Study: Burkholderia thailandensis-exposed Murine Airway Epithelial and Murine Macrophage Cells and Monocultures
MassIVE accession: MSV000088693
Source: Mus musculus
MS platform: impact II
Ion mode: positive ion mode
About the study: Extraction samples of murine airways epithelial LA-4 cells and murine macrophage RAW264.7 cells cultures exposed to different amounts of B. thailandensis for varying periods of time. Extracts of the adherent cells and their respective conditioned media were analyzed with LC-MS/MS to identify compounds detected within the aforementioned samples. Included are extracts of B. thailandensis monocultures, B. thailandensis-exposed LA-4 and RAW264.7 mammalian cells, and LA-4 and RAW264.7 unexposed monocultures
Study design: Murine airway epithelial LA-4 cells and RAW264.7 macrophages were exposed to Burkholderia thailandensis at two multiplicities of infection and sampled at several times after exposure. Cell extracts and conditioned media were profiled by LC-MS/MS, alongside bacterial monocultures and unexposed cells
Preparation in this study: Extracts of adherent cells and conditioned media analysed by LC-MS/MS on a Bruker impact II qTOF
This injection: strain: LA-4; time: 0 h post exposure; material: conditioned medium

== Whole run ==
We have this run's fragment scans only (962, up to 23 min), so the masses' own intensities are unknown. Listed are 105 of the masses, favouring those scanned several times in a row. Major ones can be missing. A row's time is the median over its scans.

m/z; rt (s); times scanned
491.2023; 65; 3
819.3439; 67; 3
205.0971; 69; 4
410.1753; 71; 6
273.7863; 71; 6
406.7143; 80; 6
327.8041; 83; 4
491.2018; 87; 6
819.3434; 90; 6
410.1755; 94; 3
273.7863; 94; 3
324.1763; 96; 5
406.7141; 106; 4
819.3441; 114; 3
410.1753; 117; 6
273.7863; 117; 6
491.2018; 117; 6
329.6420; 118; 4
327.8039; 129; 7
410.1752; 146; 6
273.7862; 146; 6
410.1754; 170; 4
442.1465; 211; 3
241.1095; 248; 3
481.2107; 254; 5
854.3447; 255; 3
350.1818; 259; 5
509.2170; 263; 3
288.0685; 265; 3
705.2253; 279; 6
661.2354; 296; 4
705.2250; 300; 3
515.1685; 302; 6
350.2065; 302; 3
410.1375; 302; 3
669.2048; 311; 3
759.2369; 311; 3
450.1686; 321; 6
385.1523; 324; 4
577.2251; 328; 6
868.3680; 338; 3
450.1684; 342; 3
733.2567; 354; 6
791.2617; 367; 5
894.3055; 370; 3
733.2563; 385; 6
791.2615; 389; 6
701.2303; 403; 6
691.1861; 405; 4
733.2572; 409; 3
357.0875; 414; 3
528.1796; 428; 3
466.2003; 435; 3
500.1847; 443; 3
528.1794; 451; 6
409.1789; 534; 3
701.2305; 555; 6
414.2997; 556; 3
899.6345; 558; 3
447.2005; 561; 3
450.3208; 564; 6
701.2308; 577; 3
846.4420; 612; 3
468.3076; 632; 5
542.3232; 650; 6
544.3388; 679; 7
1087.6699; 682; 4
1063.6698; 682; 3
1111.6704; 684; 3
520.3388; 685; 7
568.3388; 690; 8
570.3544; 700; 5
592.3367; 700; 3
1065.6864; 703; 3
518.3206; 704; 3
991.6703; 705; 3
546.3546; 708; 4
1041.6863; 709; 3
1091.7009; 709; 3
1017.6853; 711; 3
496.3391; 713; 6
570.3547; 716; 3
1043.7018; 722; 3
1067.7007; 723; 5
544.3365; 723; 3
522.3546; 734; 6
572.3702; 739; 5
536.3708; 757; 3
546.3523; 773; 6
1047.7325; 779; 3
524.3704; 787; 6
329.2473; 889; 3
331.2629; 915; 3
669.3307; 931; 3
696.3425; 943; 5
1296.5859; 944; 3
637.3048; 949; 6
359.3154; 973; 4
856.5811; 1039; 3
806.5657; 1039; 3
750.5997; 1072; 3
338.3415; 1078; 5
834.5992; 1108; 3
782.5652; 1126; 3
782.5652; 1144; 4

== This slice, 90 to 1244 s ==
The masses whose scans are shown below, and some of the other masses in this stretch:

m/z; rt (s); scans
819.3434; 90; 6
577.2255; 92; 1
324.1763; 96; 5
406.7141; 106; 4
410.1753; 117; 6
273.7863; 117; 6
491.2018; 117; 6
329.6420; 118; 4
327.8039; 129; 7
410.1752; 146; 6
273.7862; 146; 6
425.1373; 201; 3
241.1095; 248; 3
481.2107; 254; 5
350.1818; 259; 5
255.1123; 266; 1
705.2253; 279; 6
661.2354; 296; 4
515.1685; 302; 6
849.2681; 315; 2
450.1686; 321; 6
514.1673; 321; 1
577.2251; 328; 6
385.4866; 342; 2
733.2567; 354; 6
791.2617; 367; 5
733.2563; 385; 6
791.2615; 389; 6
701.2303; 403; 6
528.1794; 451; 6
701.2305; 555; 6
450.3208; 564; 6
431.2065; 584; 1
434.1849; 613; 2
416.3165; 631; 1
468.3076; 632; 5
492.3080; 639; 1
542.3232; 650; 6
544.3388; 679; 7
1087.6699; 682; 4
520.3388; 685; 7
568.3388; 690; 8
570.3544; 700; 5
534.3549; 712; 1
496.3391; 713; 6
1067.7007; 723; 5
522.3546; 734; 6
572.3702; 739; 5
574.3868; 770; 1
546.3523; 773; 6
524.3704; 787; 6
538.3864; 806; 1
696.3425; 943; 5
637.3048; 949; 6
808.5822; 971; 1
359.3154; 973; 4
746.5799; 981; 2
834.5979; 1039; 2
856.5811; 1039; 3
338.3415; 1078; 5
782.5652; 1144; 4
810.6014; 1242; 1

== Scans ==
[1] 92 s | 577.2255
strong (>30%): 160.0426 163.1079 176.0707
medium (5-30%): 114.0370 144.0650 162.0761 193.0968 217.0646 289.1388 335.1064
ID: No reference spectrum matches. No confident formula. By mass alone: 163.1079 C6H15N2O3+, 162.0761 C6H12NO4+.

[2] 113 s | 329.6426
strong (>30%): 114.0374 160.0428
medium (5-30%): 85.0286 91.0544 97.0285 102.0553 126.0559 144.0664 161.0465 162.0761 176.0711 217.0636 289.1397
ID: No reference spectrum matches. No confident formula. By mass alone: 102.0553 C4H8NO2+, 97.0285 C5H5O2+, 91.0544 C7H7+, 85.0286 C4H5O2+. Often a marker: 91.0544 (benzyl or tropylium); isomers are possible.

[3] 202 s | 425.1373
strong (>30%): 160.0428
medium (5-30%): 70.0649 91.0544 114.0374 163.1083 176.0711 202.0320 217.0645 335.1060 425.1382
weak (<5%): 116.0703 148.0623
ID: Tentative composition C19H25N2O7S+. This spectrum alone may not be enough to confirm it. Confidence 0.50.
Structure candidates for C19H24N2O7S [M+H]+, most likely first: 0.30 Furbucillin, CC(C)CC(OC(=O)c1ccco1)C(=O)NC1C(=O)N2C1SC(C)(C)C2C(=O)O; 0.70 something else

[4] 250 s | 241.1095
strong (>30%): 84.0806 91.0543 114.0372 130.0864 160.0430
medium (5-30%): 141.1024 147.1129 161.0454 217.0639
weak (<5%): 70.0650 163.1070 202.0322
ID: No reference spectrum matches. No confident formula. By mass alone: 141.1024 C7H13N2O+, 91.0543 C7H7+, 84.0806 C5H10N+. Often a marker: 91.0543 (benzyl or tropylium), 84.0806 (lysine or pipecolate immonium); isomers are possible.

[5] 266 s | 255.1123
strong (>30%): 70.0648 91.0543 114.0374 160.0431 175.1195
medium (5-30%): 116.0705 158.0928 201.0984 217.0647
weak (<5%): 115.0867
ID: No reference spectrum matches. No confident formula. By mass alone: 116.0705 C5H10NO2+, 91.0543 C7H7+, 70.0648 C4H8N+. Often a marker: 91.0543 (benzyl or tropylium), 70.0648 (proline immonium); isomers are possible.

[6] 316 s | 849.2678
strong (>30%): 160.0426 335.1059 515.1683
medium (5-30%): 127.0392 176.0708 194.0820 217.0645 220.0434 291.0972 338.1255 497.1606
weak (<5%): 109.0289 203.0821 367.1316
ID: [2M+H]+ of C19H24N2O7S; a weak lead is Furbucillin, CC(C)CC(OC(=O)c1ccco1)C(=O)NC1C(=O)N2C1SC(C)(C)C2C(=O)O or something close to it. This ion alone may not settle the call. Confidence 0.53.

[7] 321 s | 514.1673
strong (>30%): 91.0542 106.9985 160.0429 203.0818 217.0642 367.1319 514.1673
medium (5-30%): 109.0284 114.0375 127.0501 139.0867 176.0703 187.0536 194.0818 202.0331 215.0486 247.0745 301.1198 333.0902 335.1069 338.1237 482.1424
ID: Likely formula C22H31N3O7S2 ([M+H]+, ion C22H32N3O7S2+). Confidence 0.89. Class: Carboxylic acids and derivatives.

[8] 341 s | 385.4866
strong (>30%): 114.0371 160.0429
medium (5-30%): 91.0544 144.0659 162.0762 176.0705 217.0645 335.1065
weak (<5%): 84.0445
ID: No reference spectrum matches. No confident formula. By mass alone: 162.0762 C6H12NO4+, 144.0659 C6H10NO3+, 91.0544 C7H7+.

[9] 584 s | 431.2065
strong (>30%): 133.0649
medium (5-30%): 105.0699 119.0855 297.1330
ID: Tentative composition C24H31O7+. Confidence 0.83.

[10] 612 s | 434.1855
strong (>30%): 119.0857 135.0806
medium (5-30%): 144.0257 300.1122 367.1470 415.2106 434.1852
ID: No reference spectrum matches. No confident formula. By mass alone: 135.0806 C9H11O+, 119.0857 C9H11+.

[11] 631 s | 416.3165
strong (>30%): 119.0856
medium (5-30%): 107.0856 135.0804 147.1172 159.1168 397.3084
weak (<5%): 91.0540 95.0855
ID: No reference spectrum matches. Candidate ion formulas, none certain: C26H42NO3+, score 0.48. By mass alone: 159.1168 C12H15+, 147.1172 C11H15+, 135.0804 C9H11O+, 119.0856 C9H11+, 107.0856 C8H11+.

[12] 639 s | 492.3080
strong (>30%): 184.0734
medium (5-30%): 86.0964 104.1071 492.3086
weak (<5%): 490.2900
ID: Tentatively the lipid LPC 16:2 (C24H46NO7P, [M+H]+). Confidence 0.65.

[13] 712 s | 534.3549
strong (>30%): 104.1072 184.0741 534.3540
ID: Assigned ions: 184.0741 C5H15NO4P+, 104.1072 C5H14NO+. Tentatively the lipid LPC 19:2 (C27H52NO7P, [M+H]+). Confidence 0.85.

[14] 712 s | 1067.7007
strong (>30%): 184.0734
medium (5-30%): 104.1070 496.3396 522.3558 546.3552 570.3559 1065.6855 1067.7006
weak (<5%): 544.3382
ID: Tentatively the lipid LPC 19:2 (C27H52NO7P, [2M+H]+). This ion alone may not settle the call. Confidence 0.76.

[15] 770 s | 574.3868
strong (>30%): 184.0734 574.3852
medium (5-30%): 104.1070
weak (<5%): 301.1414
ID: Composition C30H57NO7P+; not identified further. A better scan would help confirm this. Confidence 0.96.

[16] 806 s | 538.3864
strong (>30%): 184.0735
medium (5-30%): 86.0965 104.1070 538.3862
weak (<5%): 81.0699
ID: Assigned product ions: 184.0735 C5H15NO4P+, 104.1070 C5H14NO+. Tentatively the lipid LPC 19:0 (C27H56NO7P, [M+H]+). Confidence 0.55.

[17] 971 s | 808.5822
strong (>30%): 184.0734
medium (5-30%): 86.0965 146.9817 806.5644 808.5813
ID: Likely formula C46H82NO8P ([M+H]+, ion C46H83NO8P+). Confidence 0.82. Class: Glycerophospholipids. A better scan would help confirm this.

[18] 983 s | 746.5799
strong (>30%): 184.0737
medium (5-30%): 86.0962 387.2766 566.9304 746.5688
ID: Assigned product ions: 387.2766 C20H40N2O3P+, 184.0737 C5H15NO4P+, 86.0962 C5H12N+. Tentative composition C40H81N3O7P+. Confidence 0.53.

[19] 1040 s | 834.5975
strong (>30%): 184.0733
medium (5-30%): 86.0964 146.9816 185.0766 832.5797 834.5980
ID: [M+H]+ of PC 40:6, C48H84NO8P. Confidence 0.96.

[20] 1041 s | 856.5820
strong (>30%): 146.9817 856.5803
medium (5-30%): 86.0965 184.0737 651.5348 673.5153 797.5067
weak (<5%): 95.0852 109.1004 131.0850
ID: Comes out with scan 19, and the two masses fit one molecule, C48H84NO8P, as [M+H]+ there and [M+Na]+ here. Probably PC 40:6, C48H84NO8P, as [M+Na]+. Confidence 0.81.

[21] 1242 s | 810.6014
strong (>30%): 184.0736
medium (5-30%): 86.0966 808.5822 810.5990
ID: Likely formula C46H84NO8P ([M+H]+, ion C46H85NO8P+). Confidence 0.78. Class: Glycerophospholipids.

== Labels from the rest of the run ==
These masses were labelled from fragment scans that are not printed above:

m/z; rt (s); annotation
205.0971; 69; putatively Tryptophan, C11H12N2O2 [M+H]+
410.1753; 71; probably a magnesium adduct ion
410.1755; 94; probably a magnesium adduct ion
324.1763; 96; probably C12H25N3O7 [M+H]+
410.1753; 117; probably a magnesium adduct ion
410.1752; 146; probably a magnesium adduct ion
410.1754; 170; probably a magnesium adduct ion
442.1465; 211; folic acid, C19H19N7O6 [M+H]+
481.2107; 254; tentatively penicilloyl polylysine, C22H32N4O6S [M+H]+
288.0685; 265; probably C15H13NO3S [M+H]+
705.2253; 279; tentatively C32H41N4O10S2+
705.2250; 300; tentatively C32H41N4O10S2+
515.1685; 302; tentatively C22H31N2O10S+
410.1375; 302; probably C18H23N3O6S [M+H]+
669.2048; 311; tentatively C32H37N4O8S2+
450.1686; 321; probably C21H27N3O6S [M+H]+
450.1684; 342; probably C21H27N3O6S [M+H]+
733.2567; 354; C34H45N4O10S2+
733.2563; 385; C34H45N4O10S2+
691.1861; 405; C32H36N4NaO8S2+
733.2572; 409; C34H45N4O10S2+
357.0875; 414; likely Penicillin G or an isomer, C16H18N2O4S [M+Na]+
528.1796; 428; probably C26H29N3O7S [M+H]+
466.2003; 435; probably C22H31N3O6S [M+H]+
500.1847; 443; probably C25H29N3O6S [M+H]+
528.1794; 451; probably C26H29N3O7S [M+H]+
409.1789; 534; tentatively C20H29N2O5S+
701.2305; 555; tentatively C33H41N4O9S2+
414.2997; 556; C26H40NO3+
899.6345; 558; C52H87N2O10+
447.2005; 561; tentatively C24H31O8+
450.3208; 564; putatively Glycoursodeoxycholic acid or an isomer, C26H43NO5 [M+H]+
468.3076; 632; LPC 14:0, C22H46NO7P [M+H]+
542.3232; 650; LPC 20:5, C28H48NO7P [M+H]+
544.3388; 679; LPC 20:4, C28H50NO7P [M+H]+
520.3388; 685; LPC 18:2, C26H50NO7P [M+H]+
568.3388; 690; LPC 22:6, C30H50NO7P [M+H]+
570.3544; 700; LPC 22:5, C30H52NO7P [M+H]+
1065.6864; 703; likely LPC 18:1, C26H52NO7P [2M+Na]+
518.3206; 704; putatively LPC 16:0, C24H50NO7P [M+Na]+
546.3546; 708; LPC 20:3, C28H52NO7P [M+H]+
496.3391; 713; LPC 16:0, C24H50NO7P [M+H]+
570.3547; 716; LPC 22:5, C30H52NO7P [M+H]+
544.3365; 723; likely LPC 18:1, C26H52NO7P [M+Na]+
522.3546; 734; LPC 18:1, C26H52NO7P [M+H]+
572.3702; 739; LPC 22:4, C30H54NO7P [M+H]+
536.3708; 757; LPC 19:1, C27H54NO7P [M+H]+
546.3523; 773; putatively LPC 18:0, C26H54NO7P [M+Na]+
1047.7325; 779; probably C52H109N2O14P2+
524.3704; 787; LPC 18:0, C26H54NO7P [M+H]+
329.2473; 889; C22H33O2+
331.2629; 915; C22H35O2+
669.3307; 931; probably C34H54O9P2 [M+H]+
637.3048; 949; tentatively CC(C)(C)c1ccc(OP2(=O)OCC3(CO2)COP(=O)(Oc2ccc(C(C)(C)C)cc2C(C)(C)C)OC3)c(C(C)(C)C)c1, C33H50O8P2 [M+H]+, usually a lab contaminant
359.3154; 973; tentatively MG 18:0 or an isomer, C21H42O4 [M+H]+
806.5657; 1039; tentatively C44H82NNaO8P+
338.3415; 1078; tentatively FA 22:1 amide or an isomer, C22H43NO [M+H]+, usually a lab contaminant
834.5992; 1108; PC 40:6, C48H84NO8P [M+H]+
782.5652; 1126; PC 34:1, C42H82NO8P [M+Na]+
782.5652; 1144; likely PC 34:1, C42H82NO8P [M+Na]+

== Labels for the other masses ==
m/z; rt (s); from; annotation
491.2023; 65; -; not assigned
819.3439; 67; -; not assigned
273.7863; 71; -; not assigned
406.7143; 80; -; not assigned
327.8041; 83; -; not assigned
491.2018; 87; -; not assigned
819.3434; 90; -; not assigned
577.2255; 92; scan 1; not assigned
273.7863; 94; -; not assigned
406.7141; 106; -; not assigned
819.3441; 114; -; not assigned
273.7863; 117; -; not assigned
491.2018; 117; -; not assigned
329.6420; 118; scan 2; not assigned
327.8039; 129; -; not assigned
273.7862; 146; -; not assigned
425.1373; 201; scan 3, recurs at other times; tentatively C19H25N2O7S+ (perhaps background, or a peak's tail)
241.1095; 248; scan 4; not assigned
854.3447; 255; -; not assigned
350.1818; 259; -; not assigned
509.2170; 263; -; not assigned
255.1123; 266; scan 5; not assigned
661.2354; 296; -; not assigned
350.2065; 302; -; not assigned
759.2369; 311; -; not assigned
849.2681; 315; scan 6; tentatively Furbucillin or an isomer, C19H24N2O7S [2M+H]+
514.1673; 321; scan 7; probably C22H31N3O7S2 [M+H]+
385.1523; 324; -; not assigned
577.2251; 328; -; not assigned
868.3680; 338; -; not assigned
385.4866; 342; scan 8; not assigned
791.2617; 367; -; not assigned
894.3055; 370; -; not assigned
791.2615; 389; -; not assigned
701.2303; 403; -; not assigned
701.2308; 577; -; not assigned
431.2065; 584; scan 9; tentatively C24H31O7+
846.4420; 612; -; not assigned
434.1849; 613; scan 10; not assigned
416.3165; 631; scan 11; not assigned
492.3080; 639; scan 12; tentatively LPC 16:2, C24H46NO7P [M+H]+
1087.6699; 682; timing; probably [2M+H]+ of the molecule that gives 544.3388 (LPC 20:4)
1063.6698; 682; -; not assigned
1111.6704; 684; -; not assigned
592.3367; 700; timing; probably [M+Na]+ of the molecule that gives 570.3544 (LPC 22:5)
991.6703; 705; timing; probably [2M+H]+ of the molecule that gives 518.3206 (putatively LPC 16:0)
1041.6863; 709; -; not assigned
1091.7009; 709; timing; probably [2M+H]+ of the molecule that gives 546.3546 (LPC 20:3)
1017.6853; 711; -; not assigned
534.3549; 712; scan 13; tentatively LPC 19:2, C27H52NO7P [M+H]+
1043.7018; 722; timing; probably [2M+H]+ of the molecule that gives 544.3365 (likely LPC 18:1)
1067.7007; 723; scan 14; tentatively LPC 19:2, C27H52NO7P [2M+H]+
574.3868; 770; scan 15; probably C30H57NO7P+
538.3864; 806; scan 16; tentatively LPC 19:0, C27H56NO7P [M+H]+
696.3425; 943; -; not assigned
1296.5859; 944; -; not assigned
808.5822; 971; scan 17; probably C46H82NO8P [M+H]+
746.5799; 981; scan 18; tentatively C40H81N3O7P+
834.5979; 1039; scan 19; PC 40:6, C48H84NO8P [M+H]+
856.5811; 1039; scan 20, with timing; probably [M+Na]+ of the molecule that gives 834.5979 (PC 40:6)
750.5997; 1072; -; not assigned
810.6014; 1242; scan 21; probably C46H84NO8P [M+H]+

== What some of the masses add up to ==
- At 679 s, 2 masses probably come from one molecule, LPC 20:4 (C28H50NO7P): 544.3388 [M+H]+ and 1087.6699 [2M+H]+.
- At 700 s, 2 masses probably come from one molecule, LPC 22:5 (C30H52NO7P): 570.3544 [M+H]+ and 592.3367 [M+Na]+.
- At 704 s, 2 masses probably come from one molecule, putatively LPC 16:0 (C24H50NO7P): 518.3206 [M+Na]+ and 991.6703 [2M+H]+.
- At 708 s, 2 masses probably come from one molecule, LPC 20:3 (C28H52NO7P): 546.3546 [M+H]+ and 1091.7009 [2M+H]+.
- At 723 s, 2 masses probably come from one molecule, likely LPC 18:1 (C26H52NO7P): 544.3365 [M+Na]+ and 1043.7018 [2M+H]+.
- At 1039 s, 2 masses probably come from one molecule, PC 40:6 (C48H84NO8P): 834.5979 [M+H]+ and 856.5811 [M+Na]+.